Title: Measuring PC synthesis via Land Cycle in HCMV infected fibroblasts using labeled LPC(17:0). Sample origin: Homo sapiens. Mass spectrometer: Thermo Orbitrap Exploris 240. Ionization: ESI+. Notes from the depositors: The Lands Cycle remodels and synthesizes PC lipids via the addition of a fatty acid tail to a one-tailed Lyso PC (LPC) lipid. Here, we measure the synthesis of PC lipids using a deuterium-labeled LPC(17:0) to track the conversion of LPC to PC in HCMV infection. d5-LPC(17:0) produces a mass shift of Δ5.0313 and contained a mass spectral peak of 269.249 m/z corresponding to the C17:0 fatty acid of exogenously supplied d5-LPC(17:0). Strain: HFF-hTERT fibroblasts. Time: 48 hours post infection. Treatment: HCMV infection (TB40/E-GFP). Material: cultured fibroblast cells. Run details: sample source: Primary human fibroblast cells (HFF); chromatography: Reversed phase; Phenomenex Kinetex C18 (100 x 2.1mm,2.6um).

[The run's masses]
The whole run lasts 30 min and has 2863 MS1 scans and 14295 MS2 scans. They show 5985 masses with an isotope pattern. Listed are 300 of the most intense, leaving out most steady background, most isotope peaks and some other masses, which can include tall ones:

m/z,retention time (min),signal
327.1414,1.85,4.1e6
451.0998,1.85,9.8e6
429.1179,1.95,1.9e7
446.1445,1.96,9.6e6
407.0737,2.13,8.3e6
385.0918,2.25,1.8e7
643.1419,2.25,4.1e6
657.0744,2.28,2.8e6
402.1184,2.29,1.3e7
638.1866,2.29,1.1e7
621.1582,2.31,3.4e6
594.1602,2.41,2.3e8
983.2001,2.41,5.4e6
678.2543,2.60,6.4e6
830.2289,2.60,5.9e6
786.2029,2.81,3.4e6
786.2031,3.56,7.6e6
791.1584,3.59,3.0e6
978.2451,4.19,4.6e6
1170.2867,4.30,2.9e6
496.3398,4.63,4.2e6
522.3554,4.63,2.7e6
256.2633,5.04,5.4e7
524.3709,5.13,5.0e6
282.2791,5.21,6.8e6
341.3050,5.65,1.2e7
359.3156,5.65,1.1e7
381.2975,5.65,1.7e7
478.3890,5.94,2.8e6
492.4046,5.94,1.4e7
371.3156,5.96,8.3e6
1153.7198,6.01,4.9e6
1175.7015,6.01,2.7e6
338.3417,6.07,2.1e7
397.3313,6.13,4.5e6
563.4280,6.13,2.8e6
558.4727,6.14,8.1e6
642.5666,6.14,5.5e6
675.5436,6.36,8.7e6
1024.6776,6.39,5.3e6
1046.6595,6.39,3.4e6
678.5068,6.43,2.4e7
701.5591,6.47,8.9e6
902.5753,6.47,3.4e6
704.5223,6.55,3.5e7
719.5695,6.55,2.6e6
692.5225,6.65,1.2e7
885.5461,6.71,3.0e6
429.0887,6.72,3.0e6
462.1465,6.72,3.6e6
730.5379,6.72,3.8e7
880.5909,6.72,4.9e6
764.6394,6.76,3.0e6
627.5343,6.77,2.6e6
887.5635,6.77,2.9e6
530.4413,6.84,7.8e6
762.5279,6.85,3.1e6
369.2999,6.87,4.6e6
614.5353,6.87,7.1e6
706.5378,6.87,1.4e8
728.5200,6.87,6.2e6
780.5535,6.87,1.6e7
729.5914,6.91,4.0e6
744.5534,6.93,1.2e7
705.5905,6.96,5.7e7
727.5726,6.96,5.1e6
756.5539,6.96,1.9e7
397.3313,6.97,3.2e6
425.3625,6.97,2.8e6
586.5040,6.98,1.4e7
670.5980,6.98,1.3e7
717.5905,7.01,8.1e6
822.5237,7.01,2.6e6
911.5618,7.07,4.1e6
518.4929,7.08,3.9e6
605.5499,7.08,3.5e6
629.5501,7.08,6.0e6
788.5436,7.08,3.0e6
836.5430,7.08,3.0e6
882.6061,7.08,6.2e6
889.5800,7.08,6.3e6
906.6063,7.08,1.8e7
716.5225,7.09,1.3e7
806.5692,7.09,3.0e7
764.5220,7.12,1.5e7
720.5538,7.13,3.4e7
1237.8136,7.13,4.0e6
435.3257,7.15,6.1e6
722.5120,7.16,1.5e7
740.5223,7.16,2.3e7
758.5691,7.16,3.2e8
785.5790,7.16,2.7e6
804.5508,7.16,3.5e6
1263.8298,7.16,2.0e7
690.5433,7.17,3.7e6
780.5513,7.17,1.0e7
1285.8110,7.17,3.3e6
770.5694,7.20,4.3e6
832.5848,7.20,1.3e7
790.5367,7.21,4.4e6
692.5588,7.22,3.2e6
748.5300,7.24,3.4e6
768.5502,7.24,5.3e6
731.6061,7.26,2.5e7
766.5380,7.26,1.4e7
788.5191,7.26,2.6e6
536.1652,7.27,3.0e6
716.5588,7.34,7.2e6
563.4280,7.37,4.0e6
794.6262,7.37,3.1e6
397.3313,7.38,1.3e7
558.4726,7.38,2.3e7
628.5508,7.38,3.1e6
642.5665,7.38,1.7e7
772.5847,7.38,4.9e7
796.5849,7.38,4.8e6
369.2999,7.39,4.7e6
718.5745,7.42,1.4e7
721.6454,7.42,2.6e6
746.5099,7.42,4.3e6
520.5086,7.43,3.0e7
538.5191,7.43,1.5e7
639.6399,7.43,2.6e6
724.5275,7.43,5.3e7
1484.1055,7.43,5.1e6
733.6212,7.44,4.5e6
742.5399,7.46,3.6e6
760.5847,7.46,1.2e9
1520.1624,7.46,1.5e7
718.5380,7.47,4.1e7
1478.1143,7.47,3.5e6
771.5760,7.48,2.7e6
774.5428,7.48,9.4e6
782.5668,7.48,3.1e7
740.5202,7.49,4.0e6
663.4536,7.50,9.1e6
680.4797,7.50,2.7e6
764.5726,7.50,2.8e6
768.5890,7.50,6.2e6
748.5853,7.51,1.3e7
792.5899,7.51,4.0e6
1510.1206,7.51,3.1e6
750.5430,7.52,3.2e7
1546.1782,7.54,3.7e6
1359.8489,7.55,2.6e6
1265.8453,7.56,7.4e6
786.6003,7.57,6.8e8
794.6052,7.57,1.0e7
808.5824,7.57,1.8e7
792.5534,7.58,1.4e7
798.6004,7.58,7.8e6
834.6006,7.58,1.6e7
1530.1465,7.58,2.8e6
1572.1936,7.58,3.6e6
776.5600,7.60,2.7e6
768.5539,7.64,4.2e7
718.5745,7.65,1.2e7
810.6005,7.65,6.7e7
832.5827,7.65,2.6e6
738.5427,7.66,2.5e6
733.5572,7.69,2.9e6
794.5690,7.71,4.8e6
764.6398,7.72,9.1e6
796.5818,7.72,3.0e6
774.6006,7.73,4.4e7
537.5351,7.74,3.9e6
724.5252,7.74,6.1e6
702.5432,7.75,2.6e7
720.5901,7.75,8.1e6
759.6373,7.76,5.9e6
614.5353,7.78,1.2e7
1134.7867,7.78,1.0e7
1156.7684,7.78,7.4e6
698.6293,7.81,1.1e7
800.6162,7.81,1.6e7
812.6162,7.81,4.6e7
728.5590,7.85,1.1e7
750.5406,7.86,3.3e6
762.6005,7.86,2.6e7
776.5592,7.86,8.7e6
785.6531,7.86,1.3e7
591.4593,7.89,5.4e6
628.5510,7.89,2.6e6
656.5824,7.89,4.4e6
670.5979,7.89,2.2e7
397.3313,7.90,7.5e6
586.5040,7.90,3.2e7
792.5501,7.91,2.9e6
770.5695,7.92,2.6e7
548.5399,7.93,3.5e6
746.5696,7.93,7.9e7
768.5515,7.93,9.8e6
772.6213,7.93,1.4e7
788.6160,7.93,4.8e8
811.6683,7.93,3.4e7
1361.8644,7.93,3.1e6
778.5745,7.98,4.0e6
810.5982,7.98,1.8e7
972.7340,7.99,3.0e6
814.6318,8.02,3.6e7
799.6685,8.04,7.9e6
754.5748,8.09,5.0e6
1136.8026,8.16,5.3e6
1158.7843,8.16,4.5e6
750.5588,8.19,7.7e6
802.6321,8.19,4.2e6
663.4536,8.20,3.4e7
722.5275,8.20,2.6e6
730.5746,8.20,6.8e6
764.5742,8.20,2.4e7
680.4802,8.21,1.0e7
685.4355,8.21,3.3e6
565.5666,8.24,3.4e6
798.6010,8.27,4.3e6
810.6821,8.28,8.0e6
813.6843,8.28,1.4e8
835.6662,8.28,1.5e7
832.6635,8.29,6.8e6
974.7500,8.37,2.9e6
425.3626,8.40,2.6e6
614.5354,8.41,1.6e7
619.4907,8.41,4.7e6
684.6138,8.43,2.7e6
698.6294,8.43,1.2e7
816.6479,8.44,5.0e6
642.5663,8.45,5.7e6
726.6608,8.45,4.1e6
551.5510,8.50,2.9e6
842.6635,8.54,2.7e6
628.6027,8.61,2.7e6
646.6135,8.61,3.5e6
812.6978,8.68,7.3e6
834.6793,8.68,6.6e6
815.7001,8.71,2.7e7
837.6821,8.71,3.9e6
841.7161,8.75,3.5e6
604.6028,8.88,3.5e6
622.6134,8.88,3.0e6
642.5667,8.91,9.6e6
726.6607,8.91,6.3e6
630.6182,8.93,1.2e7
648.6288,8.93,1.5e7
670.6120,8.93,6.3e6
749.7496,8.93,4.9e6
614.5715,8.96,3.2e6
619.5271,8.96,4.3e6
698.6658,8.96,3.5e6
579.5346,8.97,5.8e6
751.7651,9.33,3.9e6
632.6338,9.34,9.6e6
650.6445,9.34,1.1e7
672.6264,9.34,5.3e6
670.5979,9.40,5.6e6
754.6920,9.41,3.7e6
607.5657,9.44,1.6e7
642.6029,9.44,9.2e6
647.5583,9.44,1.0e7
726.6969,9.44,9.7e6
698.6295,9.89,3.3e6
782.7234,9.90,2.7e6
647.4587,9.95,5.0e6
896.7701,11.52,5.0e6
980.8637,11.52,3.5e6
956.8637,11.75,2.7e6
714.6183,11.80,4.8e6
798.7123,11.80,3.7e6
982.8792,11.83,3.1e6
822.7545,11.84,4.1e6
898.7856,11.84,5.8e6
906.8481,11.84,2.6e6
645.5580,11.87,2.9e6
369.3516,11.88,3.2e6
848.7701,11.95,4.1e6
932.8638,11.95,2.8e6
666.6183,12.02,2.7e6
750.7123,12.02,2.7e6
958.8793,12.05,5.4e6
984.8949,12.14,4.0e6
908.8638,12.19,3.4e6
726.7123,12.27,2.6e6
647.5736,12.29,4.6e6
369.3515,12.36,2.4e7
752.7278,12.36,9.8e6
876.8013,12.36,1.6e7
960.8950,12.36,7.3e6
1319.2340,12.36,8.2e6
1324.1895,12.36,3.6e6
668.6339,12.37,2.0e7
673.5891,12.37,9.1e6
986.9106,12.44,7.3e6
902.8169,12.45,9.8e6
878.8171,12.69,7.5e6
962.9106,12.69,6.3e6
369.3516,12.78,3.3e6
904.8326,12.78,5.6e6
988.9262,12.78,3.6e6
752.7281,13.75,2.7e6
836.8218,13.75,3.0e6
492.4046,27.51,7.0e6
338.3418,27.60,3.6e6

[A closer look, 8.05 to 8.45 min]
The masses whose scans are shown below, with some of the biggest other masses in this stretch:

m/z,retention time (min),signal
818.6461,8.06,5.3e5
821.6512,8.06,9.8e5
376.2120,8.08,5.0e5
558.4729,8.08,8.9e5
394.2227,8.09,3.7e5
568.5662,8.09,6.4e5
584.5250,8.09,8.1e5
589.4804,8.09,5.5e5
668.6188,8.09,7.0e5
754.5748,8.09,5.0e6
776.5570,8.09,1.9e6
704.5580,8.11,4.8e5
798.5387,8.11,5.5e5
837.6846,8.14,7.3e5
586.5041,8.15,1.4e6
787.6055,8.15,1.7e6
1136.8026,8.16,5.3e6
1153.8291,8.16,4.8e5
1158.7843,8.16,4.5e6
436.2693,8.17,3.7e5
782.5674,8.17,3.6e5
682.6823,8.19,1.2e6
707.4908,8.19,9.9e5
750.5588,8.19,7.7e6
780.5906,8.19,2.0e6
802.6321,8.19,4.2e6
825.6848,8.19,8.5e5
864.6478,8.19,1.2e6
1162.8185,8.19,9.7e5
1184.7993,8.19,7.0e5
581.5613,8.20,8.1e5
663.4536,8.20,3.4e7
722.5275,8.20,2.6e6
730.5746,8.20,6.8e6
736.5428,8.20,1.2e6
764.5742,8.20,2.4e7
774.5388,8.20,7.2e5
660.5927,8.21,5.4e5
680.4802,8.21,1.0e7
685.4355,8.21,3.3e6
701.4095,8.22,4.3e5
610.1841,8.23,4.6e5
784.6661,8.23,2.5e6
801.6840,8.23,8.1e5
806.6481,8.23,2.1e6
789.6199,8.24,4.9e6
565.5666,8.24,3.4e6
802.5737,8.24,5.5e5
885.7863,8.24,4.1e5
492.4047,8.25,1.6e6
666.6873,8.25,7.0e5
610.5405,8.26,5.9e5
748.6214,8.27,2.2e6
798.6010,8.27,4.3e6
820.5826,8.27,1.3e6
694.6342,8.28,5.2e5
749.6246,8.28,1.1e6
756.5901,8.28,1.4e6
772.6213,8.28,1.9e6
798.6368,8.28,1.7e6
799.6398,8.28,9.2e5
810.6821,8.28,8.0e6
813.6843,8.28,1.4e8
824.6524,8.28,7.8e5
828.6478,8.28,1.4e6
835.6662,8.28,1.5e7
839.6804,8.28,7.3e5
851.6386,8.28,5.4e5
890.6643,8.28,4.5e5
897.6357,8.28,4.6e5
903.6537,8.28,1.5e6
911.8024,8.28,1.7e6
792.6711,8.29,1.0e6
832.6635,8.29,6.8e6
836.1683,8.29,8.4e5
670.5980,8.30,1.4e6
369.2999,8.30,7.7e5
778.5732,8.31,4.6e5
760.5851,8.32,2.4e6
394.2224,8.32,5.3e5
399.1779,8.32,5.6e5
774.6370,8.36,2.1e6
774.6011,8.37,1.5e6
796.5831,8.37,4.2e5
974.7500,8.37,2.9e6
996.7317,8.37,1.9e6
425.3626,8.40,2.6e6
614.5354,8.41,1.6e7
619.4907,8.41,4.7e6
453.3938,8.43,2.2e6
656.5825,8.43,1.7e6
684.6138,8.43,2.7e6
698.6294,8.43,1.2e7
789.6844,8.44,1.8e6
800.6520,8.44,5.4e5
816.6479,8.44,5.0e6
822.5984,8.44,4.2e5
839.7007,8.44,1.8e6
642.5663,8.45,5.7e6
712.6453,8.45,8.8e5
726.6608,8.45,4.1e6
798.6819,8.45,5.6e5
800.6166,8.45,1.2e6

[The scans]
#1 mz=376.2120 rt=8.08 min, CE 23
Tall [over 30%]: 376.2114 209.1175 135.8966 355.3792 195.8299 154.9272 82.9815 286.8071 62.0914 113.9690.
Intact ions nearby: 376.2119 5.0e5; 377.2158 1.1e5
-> Ion formula probably C21H30NO5+. This ion alone may not settle the call. Much of the strong signal is not assigned to this ion.

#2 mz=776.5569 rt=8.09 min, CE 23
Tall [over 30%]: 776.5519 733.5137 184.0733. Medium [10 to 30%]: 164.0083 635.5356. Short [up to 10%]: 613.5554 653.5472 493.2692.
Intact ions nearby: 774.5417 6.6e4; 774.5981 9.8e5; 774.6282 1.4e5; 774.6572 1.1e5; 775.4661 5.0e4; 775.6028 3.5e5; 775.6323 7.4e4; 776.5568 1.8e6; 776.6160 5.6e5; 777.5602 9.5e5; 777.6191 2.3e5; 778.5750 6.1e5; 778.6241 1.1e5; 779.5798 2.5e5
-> The ion is C43H80NNaO7P+. Class: Glycerophospholipids. This ion alone may not settle the call.
Peak formulas, by exact mass: 164.0083: C2H8NNaO4P+; 493.2692: C25H43NaO6P+; 613.5554: C41H73O3+; 635.5356: C41H72NaO3+; 733.5137: C41H75NaO7P+ loss of C2H5N; 776.5519: C43H80NNaO7P+ precursor

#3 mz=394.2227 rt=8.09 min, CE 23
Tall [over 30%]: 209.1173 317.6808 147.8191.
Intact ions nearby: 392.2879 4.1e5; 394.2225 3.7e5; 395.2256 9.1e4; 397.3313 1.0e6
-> Ion formula probably C21H32NO6+.
Peak formulas, by exact mass: 209.1173: C12H17O3+
Structure candidates for C21H28O6 [M+NH4]+, most likely first: Bisphenol A bis(2,3-dihydroxypropyl) ether, CC(C)(c1ccc(OCC(O)CO)cc1)c1ccc(OCC(O)CO)cc1: 0.15; none of these: 0.85

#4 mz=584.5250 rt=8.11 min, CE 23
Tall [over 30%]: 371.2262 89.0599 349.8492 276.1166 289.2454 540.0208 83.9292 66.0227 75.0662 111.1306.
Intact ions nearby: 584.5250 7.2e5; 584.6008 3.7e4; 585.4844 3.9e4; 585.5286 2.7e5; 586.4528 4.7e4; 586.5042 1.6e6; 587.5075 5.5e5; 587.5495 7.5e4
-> The ion is C35H70NO5+. This scan alone may not settle the call. Much of the strong signal is not assigned to this ion.

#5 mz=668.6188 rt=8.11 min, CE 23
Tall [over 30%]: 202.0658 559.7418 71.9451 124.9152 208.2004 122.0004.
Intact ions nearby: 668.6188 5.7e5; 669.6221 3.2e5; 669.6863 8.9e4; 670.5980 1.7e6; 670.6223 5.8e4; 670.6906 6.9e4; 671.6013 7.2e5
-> Ion formula probably C41H82NO5+. Much of the strong signal is not assigned to this ion.

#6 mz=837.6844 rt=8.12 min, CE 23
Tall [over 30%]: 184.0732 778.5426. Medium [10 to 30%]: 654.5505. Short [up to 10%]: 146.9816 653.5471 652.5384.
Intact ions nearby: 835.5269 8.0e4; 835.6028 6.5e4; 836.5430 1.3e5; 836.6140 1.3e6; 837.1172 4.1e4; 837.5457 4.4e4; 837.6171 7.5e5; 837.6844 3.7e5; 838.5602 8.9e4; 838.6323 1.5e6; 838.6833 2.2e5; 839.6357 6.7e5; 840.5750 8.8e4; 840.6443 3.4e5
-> Likely the lipid SM 44:4;O2 (C49H93N2O6P, [M+H]+). The spectrum may be mixed.
Peak formulas, by exact mass: 184.0732: C5H15NO4P+

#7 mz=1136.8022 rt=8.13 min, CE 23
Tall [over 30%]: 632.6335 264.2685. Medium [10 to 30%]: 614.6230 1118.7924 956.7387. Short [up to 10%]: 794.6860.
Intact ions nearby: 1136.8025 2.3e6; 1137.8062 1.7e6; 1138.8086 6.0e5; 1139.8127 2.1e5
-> C60H114NO18+; most likely C60H113NO18 as [M+H]+. No structure assigned. Class: Sphingolipids.
Peak formulas, by exact mass: 264.2685: C18H34N+; 632.6335: C42H82NO2+; 794.6860: C48H92NO7+; 956.7387: C54H102NO12+; 1118.7924: C60H112NO17+ loss of H2O
Structure candidates for C60H113NO18 [M+H]+, most likely first: CCCCCCCCCCCCCC=CC(O)C(COC1OC(CO)C(OC2OC(CO)C(OC3OC(CO)C(O)C(O)C3O)C(O)C2O)C(O)C1O)NC(=O)CCCCCCCCCCCCCCCCCCCCCCC: 0.22; CCCCCCCCCCCCCC=CC(O)C(COC1OC(CO)C(O)C(OC2OC(CO)C(O)C(O)C2O)C1OC1OC(CO)C(O)C(O)C1O)NC(=O)CCCCCCCCCCCCCCCCCCCCCCC: 0.11; CCCCCCCCCCCCCC=CC(O)C(COC1OC(COC2OC(CO)C(OC3OC(CO)C(O)C(O)C3O)C(O)C2O)C(O)C(O)C1O)NC(=O)CCCCCCCCCCCCCCCCCCCCCCC: 0.09; iGb3Cer d18:1/24:0, CCCCCCCCCCCCCC=CC(O)C(COC1OC(CO)C(OC2OC(CO)C(O)C(OC3OC(CO)C(O)C(O)C3O)C2O)C(O)C1O)NC(=O)CCCCCCCCCCCCCCCCCCCCCCC: 0.08; none of these: 0.50

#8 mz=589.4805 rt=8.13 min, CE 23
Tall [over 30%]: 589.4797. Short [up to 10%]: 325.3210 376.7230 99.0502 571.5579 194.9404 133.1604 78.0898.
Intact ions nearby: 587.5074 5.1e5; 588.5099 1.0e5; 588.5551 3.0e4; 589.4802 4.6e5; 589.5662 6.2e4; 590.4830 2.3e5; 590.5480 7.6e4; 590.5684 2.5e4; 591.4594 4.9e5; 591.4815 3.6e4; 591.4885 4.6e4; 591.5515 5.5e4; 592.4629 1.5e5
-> Ion formula probably C35H66NaO5+. This ion alone may not settle the call.

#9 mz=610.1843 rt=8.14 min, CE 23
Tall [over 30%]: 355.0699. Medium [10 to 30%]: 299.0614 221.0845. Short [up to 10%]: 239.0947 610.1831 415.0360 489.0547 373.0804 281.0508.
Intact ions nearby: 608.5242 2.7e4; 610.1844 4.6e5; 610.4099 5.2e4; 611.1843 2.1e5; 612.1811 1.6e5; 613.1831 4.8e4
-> Reads as siloxane background ion.

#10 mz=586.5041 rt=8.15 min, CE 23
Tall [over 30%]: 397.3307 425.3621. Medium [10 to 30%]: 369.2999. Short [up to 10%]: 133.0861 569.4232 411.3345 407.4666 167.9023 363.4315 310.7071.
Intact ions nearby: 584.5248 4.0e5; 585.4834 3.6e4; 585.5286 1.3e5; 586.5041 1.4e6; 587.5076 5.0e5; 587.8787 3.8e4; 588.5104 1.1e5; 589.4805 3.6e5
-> C34H68NO6+; most likely C34H64O6 as [M+NH4]+. No structure assigned. Class: Glycerolipids.
Peak formulas, by exact mass: 369.2999: C22H41O4+; 397.3307: C24H45O4+; 425.3621: C26H49O4+

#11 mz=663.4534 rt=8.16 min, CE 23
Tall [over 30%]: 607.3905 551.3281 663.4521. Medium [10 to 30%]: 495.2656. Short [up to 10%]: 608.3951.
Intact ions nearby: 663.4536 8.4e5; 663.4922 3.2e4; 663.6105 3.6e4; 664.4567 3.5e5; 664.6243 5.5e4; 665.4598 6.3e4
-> Likely Tris(2,4-di-tert-butylphenyl)phosphate, CC(C)(C)c1ccc(OP(=O)(Oc2ccc(C(C)(C)C)cc2C(C)(C)C)Oc2ccc(C(C)(C)C)cc2C(C)(C)C)c(C(C)(C)C)c1 (C42H63O4P, [M+H]+).
Peak formulas, by exact mass: 495.2656: C30H40O4P+; 551.3281: C34H48O4P+; 607.3905: C38H56O4P+ loss of C4H8; 663.4521: C42H64O4P+ precursor
Structure candidates for C42H63O4P [M+H]+, most likely first: Tris(2,4-di-tert-butylphenyl)phosphate, CC(C)(C)c1ccc(OP(=O)(Oc2ccc(C(C)(C)C)cc2C(C)(C)C)Oc2ccc(C(C)(C)C)cc2C(C)(C)C)c(C(C)(C)C)c1: 0.78; none of these: 0.22

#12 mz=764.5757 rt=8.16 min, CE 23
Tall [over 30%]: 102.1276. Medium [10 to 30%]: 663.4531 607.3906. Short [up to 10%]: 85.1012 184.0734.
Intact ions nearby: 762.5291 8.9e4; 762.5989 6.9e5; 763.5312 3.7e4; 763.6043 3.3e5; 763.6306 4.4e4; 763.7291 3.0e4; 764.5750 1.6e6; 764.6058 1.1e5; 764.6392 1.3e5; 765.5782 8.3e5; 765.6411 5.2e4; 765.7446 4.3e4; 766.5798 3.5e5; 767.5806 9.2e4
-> No confident match or formula.

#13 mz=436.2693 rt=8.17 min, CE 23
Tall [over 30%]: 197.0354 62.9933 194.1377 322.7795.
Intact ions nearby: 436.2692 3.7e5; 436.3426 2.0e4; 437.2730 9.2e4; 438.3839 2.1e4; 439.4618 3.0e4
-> Ion formula probably C24H38NO6+. Much of the strong signal is not assigned to this ion.

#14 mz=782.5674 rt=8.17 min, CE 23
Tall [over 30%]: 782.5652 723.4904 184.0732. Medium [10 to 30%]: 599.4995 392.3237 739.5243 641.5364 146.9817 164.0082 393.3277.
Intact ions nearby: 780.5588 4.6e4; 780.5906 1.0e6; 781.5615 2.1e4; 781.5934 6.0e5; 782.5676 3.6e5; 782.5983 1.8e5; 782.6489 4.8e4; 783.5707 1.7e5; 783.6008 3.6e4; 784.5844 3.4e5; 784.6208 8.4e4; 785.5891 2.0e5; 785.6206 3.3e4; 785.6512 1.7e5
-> Ion formula probably C42H82NNaO8P+. Class: Glycerophospholipids.
Peak formulas, by exact mass: 146.9817: C2H5NaO4P+; 164.0082: C2H8NNaO4P+; 599.4995: C37H68NaO4+; 739.5243: C40H77NaO8P+ loss of C2H5N; 782.5652: C42H82NNaO8P+ precursor

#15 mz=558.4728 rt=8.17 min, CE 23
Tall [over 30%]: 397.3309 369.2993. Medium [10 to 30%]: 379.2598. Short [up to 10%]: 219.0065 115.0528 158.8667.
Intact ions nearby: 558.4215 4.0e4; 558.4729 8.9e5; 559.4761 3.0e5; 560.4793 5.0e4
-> Ion formula probably C32H64NO6+.
Peak formulas, by exact mass: 369.2993: C22H41O4+; 397.3309: C24H45O4+

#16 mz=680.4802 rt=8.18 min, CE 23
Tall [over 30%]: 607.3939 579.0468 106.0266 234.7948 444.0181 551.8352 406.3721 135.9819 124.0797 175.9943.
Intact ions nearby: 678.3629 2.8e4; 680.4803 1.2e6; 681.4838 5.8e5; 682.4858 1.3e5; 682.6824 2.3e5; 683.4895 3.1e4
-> Ion formula probably C42H67NO4P+. This scan alone may not settle the call. Much of the strong signal is not assigned to this ion.

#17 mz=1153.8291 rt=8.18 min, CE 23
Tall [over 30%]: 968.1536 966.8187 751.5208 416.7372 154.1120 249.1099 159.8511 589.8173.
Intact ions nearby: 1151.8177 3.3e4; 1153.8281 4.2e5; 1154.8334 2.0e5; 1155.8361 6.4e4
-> Ion formula probably C60H117N2O18+. This scan alone may not settle the call. Much of the strong signal is not assigned to this ion.

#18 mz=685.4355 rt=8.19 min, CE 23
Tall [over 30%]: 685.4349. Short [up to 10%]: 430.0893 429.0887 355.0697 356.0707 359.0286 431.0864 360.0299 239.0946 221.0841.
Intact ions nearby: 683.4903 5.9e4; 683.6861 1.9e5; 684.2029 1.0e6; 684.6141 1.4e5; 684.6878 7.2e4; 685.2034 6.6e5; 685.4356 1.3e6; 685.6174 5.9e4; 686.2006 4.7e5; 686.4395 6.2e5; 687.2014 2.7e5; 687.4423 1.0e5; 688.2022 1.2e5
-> Appears at about the same time as scan 11, and the two masses fit one molecule, C42H63O4P, as [M+H]+ there and [M+Na]+ here. That would make the ion C42H63NaO4P+.

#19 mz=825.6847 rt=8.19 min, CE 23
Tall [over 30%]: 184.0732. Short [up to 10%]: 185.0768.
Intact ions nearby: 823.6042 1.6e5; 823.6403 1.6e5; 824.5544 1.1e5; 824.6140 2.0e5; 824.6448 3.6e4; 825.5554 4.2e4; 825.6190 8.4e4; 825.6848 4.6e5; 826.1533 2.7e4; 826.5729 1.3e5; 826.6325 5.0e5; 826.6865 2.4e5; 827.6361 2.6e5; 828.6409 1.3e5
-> The ion is C48H94N2O6P+.
Peak formulas, by exact mass: 184.0732: C5H15NO4P+

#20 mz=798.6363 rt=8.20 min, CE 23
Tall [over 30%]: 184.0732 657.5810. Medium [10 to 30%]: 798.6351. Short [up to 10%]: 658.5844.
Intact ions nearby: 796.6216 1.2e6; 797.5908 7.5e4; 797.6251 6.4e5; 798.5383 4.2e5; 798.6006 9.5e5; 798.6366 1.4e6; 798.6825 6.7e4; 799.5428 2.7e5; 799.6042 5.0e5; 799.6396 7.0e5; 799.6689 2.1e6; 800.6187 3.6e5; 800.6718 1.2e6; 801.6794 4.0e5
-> Ion formula probably C46H89NO7P+. The spectrum may be mixed.
Peak formulas, by exact mass: 184.0732: C5H15NO4P+; 657.5810: C43H77O4+; 798.6351: C46H89NO7P+ precursor

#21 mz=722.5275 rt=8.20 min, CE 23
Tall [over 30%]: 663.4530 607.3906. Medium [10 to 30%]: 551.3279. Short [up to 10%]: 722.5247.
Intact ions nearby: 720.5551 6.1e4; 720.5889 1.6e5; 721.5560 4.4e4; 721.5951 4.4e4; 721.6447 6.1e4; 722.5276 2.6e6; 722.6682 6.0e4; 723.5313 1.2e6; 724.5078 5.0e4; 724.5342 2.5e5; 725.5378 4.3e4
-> Losses from the precursor: C3H9N to 663.4530. Tentative formulas, best first: C45H73NO4P+ 0.36.

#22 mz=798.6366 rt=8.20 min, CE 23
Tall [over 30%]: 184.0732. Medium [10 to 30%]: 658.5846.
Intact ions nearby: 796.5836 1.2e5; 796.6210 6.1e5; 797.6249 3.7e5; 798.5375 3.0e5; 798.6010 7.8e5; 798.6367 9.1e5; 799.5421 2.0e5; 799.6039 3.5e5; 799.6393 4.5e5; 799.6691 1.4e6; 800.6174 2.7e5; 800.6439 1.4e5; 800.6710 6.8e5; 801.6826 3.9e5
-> C46H89NO7P+; most likely C46H88NO7P as [M+H]+. No structure assigned.
Peak formulas, by exact mass: 184.0732: C5H15NO4P+

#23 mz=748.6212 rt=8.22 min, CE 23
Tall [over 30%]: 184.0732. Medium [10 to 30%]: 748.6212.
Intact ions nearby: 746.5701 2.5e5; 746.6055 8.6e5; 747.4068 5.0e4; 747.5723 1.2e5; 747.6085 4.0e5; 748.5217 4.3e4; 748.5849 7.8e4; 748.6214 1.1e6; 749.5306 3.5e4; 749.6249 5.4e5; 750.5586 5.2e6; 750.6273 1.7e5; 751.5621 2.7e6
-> C42H87NO7P+; most likely C42H86NO7P as [M+H]+. No structure assigned. Class: Glycerophospholipids.
Peak formulas, by exact mass: 184.0732: C5H15NO4P+; 748.6212: C42H87NO7P+ precursor

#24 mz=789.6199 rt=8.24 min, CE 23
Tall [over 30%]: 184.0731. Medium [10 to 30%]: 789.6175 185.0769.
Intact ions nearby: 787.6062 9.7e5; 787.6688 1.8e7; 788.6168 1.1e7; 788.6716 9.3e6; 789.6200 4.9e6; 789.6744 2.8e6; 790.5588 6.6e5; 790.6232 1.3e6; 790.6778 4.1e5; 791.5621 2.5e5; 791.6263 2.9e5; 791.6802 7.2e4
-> Likely the lipid PC 36:1 (C44H86NO8P, [M+H]+). The selected precursor is its M+1 isotope peak.

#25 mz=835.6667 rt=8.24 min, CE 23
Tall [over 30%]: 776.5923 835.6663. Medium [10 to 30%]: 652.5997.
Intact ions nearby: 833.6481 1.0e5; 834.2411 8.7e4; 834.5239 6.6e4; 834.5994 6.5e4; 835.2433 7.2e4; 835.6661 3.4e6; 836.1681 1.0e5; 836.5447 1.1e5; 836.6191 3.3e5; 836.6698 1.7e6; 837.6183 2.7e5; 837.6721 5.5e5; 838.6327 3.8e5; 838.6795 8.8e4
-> Lipid SM 42:2;O2 (C47H93N2O6P, [M+Na]+); chains and positions are not fixed.
Peak formulas, by exact mass: 652.5997: C42H79NNaO2+; 776.5923: C44H84NNaO6P+ loss of C3H9N; 835.6663: C47H93N2NaO6P+ precursor

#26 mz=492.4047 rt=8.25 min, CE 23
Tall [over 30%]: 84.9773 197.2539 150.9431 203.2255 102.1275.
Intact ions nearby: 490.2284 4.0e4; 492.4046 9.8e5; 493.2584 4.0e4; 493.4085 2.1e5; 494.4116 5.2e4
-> Ion formula probably C30H54NO4+. This scan alone may not settle the call. Much of the strong signal is not assigned to this ion.

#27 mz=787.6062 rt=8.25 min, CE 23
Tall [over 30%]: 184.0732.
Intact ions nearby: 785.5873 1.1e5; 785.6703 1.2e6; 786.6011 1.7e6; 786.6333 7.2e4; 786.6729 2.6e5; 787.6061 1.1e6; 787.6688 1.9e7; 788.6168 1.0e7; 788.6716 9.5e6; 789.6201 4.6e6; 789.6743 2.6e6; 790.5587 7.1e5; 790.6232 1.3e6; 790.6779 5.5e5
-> Ion formula probably C44H85NO8P+. The selected precursor is its M+1 isotope peak. The spectrum may be mixed.

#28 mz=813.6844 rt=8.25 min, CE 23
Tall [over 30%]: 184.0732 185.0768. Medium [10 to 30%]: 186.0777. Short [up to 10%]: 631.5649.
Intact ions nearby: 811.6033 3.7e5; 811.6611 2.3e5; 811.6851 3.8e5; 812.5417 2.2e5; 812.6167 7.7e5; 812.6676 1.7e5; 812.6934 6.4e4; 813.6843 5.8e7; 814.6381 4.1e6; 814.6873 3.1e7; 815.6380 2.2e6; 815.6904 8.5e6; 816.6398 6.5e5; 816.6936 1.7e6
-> Elutes with scan 25, and the two masses fit one molecule, C47H93N2O6P, as [M+Na]+ there and [M+H]+ here. Lipid: SM 42:2;O2 (C47H93N2O6P, [M+H]+).
Peak formulas, by exact mass: 184.0732: C5H15NO4P+

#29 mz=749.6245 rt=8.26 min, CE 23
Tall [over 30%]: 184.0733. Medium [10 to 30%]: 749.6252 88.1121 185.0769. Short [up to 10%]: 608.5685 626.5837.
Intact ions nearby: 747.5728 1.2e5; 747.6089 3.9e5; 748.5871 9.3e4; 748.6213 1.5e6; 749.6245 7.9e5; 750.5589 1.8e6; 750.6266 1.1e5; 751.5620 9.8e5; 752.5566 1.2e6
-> Likely the lipid PC O-34:0 (C42H86NO7P, [M+H]+). The selected precursor is its M+1 isotope peak.

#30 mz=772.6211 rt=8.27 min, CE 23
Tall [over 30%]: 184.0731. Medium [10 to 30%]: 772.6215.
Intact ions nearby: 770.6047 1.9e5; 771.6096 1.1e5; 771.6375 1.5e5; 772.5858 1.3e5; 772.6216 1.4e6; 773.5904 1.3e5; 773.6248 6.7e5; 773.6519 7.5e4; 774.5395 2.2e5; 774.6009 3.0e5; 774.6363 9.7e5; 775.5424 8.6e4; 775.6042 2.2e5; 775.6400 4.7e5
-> Likely the lipid PC O-36:2 (C44H86NO7P, [M+H]+).
Peak formulas, by exact mass: 184.0731: C5H15NO4P+; 772.6215: C44H87NO7P+ precursor

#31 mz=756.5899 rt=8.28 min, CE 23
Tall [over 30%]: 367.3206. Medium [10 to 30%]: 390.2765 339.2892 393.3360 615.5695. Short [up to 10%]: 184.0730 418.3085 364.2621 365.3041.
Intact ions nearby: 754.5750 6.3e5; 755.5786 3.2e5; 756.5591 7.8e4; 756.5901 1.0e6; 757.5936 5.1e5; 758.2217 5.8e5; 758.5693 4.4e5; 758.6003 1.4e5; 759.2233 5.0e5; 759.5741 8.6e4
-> The ion is C43H83NO7P+. Class: Glycerophospholipids.
Peak formulas, by exact mass: 184.0730: C5H15NO4P+; 339.2892: C21H39O3+; 365.3041: C23H41O3+; 367.3206: C23H43O3+; 390.2765: C20H41NO4P+; 393.3360: C25H45O3+; 418.3085: C22H45NO4P+; 615.5695: C41H75O3+

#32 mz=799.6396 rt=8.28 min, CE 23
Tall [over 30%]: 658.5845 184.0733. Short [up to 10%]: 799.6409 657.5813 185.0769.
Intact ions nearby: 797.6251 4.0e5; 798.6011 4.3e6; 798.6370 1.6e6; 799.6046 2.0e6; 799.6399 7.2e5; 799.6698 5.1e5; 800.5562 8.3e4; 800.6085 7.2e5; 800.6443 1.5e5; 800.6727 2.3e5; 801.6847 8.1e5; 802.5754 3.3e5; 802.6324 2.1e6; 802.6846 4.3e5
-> The ion is C46H89NO7P+. The selected precursor is its M+1 isotope peak. The spectrum may be mixed.

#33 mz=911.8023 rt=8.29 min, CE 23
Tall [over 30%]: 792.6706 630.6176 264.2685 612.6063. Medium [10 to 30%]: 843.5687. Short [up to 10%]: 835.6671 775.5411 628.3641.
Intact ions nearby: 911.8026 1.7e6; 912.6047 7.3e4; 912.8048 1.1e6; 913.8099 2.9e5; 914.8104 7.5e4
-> Ion formula probably C54H107N2O8+.
Peak formulas, by exact mass: 264.2685: C18H34N+; 630.6176: C42H80NO2+

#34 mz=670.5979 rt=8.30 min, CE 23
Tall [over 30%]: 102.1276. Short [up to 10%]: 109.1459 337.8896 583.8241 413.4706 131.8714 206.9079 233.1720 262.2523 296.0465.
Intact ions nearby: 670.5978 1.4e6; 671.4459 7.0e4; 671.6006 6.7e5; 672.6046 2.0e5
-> The ion is C40H80NO6+. Class: Glycerolipids. This scan alone may not settle the call.
Peak formulas, by exact mass: 262.2523: C18H32N+

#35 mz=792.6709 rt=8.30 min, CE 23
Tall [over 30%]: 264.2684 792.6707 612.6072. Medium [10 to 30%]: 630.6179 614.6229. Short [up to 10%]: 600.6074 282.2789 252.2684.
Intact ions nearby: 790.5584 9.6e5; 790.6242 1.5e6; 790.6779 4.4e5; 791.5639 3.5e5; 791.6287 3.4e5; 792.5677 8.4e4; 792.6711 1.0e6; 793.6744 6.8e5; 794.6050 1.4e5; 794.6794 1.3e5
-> Likely the lipid HexCer 42:2;O2 (C48H91NO8, [M+H-H2O]+).
Peak formulas, by exact mass: 252.2684: C17H34N+; 264.2684: C18H34N+; 282.2789: C18H36NO+; 600.6074: C41H78NO+; 612.6072: C42H78NO+; 614.6229: C42H80NO+; 630.6179: C42H80NO2+; 792.6707: C48H90NO7+ precursor

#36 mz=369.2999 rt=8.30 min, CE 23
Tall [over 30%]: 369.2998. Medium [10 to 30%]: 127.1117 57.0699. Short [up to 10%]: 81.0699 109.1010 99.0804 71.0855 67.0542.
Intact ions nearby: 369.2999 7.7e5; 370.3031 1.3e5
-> The ion is C22H41O4+. Class: Fatty Acyls. Possibly formed in the source.
Peak formulas, by exact mass: 57.0699: C4H9+; 67.0542: C5H7+; 71.0855: C5H11+; 81.0699: C6H9+; 99.0804: C6H11O+; 109.1010: C8H13+; 127.1117: C8H15O+; 369.2998: C22H41O4+ precursor

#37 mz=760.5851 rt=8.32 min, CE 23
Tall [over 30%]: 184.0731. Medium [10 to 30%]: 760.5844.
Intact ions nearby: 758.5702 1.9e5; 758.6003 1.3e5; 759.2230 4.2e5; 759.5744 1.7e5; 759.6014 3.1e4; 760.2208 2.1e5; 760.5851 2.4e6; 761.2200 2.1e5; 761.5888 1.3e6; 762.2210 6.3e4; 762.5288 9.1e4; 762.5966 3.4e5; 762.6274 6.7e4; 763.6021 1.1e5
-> [M+H]+ of PC 34:1, C42H82NO8P (rule-based lipid annotation).
Peak formulas, by exact mass: 184.0731: C5H15NO4P+; 760.5844: C42H83NO8P+ precursor

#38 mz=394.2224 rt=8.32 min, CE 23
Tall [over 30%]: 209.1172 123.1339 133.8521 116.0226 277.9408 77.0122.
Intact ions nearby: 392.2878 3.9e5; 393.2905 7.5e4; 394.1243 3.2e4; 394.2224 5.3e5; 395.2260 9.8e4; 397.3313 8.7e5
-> Ion formula probably C21H32NO6+. This scan alone may not settle the call.

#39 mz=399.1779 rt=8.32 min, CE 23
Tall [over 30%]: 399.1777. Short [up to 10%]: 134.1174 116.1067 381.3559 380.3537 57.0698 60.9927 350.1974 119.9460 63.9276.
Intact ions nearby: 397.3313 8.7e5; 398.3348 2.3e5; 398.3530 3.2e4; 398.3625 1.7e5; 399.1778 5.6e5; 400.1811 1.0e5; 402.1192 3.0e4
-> Ion formula probably C21H28NaO6+. This ion alone may not settle the call.

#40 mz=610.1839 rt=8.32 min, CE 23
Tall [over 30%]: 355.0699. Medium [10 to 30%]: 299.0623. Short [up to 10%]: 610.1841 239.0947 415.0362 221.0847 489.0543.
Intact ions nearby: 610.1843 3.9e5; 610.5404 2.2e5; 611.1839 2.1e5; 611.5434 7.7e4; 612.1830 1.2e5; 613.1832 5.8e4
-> Reads as siloxane background ion.

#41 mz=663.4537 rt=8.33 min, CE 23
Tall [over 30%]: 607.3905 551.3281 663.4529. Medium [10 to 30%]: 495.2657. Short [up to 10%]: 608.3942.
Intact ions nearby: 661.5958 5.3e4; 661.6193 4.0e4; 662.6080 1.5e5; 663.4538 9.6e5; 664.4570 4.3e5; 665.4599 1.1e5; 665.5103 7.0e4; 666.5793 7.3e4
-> Likely Tris(2,4-di-tert-butylphenyl)phosphate, CC(C)(C)c1ccc(OP(=O)(Oc2ccc(C(C)(C)C)cc2C(C)(C)C)Oc2ccc(C(C)(C)C)cc2C(C)(C)C)c(C(C)(C)C)c1 (C42H63O4P, [M+H]+). Class: Organic phosphoric acids and derivatives.
Peak formulas, by exact mass: 495.2657: C30H40O4P+; 551.3281: C34H48O4P+; 607.3905: C38H56O4P+ loss of C4H8; 663.4529: C42H64O4P+ precursor
Structure candidates for C42H63O4P [M+H]+, most likely first: Tris(2,4-di-tert-butylphenyl)phosphate, CC(C)(C)c1ccc(OP(=O)(Oc2ccc(C(C)(C)C)cc2C(C)(C)C)Oc2ccc(C(C)(C)C)cc2C(C)(C)C)c(C(C)(C)C)c1: 0.78; none of these: 0.22

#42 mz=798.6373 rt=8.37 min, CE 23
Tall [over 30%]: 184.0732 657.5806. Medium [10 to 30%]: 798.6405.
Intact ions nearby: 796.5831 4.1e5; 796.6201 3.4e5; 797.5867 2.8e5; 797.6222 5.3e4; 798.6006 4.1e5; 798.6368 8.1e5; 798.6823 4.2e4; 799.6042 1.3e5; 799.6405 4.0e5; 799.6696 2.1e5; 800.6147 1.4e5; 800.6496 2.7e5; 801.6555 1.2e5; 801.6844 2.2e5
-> ether phosphatidylcholine; PC O-38:3; C46H88NO7P; [M+H]+.
Peak formulas, by exact mass: 184.0732: C5H15NO4P+; 657.5806: C43H77O4+; 798.6405: C46H89NO7P+ precursor

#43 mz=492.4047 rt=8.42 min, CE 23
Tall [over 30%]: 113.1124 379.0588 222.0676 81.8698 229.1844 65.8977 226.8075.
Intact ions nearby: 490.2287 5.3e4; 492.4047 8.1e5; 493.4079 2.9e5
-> Ion formula probably C30H54NO4+. This scan alone may not settle the call. Much of the strong signal is not assigned to this ion.

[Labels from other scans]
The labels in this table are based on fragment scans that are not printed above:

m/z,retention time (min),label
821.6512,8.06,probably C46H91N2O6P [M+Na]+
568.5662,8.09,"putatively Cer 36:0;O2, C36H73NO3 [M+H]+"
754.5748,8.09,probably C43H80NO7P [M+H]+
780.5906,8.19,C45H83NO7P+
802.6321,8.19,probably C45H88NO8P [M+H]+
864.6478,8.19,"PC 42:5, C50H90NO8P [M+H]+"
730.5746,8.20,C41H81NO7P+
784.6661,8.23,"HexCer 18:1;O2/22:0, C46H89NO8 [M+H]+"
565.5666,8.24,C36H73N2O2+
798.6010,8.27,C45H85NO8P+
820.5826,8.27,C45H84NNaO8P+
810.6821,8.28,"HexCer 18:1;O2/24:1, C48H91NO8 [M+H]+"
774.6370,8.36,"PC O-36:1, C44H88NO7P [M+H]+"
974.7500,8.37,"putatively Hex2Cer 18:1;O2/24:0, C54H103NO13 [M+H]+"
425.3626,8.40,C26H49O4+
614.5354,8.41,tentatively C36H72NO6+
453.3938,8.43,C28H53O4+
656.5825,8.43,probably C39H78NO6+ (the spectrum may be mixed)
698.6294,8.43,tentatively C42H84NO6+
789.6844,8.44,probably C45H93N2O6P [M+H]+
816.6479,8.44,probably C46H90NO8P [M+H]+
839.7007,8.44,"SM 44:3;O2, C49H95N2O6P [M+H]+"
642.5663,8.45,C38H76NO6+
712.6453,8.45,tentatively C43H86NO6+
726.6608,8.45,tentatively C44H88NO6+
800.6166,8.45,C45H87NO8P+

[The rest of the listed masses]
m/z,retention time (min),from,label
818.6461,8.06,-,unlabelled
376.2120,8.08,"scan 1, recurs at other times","tentatively C21H30NO5+ (the spectrum may be mixed) (perhaps background, or a peak's tail)"
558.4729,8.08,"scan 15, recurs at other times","tentatively C32H64NO6+ (perhaps background, or a peak's tail)"
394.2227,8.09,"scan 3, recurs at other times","tentatively C21H32NO6+ (perhaps background, or a peak's tail)"
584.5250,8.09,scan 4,probably C35H70NO5+ (the spectrum may be mixed)
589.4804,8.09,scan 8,tentatively C35H66NaO5+
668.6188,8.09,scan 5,tentatively C41H82NO5+ (the spectrum may be mixed)
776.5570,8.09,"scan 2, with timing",probably [M+Na]+ of the molecule that gives 754.5748 (C43H80NO7P)
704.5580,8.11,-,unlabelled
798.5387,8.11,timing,probably [M+2Na-H]+ of the molecule that gives 754.5748 (C43H80NO7P)
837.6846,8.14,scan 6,"likely SM 44:4;O2, C49H93N2O6P [M+H]+ (the spectrum may be mixed)"
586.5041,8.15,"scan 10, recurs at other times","probably C34H64O6 [M+NH4]+ (perhaps background, or a peak's tail)"
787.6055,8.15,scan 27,perhaps an isotope peak of C44H85NO8P+
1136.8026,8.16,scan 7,probably C60H113NO18 [M+H]+
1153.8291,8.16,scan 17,tentatively C60H117N2O18+ (the spectrum may be mixed)
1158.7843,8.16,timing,probably [M+Na]+ of the molecule that gives 1136.8026 (C60H113NO18)
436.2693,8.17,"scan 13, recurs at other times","tentatively C24H38NO6+ (the spectrum may be mixed) (perhaps background, or a peak's tail)"
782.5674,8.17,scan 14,tentatively C42H82NNaO8P+
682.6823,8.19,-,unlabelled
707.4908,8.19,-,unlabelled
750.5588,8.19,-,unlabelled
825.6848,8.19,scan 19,C48H94N2O6P+
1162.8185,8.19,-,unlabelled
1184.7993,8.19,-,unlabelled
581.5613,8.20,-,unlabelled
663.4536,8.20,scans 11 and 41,"likely Tris(2,4-di-tert-butylphenyl)phosphate, C42H63O4P [M+H]+, usually a lab contaminant"
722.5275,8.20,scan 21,unlabelled
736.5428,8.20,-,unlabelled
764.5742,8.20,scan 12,unlabelled
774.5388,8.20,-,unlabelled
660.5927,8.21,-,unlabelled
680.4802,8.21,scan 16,tentatively C42H67NO4P+ (the spectrum may be mixed)
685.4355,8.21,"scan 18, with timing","probably [M+Na]+ of the molecule that gives 663.4536 (likely Tris(2,4-di-tert-butylphenyl)phosphate), usually a lab contaminant"
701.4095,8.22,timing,"probably [M+K]+ of the molecule that gives 663.4536 (likely Tris(2,4-di-tert-butylphenyl)phosphate), usually a lab contaminant"
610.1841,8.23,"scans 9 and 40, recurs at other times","probably a siloxane background ion (perhaps background, or a peak's tail)"
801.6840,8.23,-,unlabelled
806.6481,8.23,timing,probably [M+Na]+ of the molecule that gives 784.6661 (HexCer 18:1;O2/22:0)
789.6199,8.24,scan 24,perhaps an isotope peak of C44H87NO8P+
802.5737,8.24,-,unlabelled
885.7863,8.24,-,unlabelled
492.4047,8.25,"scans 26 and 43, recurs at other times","tentatively C30H54NO4+ (the spectrum may be mixed) (perhaps background, or a peak's tail)"
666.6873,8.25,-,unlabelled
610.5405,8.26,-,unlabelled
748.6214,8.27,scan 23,probably C42H86NO7P [M+H]+
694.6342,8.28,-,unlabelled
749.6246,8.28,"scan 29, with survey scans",probably an isotope peak of 748.6214
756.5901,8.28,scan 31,C43H83NO7P+
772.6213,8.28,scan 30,"likely PC O-36:2, C44H86NO7P [M+H]+"
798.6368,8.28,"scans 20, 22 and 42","PC O-38:3, C46H88NO7P [M+H]+"
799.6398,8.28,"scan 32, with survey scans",probably an isotope peak of 798.6368
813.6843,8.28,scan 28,"SM 42:2;O2, C47H93N2O6P [M+H]+"
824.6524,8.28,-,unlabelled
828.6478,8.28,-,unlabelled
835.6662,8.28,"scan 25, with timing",probably [M+Na]+ of the molecule that gives 813.6843 (SM 42:2;O2)
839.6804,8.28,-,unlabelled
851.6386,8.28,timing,probably [M+K]+ of the molecule that gives 813.6843 (SM 42:2;O2)
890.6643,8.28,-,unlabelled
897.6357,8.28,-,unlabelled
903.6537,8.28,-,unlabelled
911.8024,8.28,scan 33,tentatively C54H107N2O8+
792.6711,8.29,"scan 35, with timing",probably [M+H-H2O]+ of the molecule that gives 810.6821 (HexCer 18:1;O2/24:1)
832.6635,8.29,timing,probably [M+Na]+ of the molecule that gives 810.6821 (HexCer 18:1;O2/24:1)
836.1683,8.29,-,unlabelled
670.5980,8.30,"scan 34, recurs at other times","probably C40H80NO6+ (perhaps background, or a peak's tail)"
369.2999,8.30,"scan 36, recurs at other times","C22H41O4+ (perhaps background, or a peak's tail)"
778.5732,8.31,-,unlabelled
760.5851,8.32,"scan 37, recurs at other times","PC 34:1, C42H82NO8P [M+H]+ (perhaps background, or a peak's tail)"
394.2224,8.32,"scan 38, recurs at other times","tentatively C21H32NO6+ (perhaps background, or a peak's tail)"
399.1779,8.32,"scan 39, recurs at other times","tentatively C21H28NaO6+ (perhaps background, or a peak's tail)"
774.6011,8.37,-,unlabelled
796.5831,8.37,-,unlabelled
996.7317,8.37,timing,probably [M+Na]+ of the molecule that gives 974.7500 (putatively Hex2Cer 18:1;O2/24:0)
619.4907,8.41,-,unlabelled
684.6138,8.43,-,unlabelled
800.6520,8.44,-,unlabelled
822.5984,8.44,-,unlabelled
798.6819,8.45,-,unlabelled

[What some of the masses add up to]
- At 8.09 min, 3 masses probably come from one molecule, C43H80NO7P: 754.5748 [M+H]+, 776.5570 [M+Na]+ and 798.5387 [M+2Na-H]+.
- At 8.16 min, 2 masses probably come from one molecule, C60H113NO18: 1136.8026 [M+H]+ and 1158.7843 [M+Na]+.
- At 8.20 min, 3 masses probably come from one molecule, likely Tris(2,4-di-tert-butylphenyl)phosphate (C42H63O4P), usually a lab contaminant: 663.4536 [M+H]+, 685.4355 [M+Na]+ and 701.4095 [M+K]+.
- At 8.23 min, 2 masses probably come from one molecule, HexCer 18:1;O2/22:0 (C46H89NO8): 784.6661 [M+H]+ and 806.6481 [M+Na]+.
- At 8.28 min, 3 masses probably come from one molecule, SM 42:2;O2 (C47H93N2O6P): 813.6843 [M+H]+, 835.6662 [M+Na]+ and 851.6386 [M+K]+.
- At 8.28 min, 3 masses probably come from one molecule, HexCer 18:1;O2/24:1 (C48H91NO8): 810.6821 [M+H]+, 832.6635 [M+Na]+ and 792.6711 [M+H-H2O]+.
- At 8.37 min, 2 masses probably come from one molecule, putatively Hex2Cer 18:1;O2/24:0 (C54H103NO13): 974.7500 [M+H]+ and 996.7317 [M+Na]+.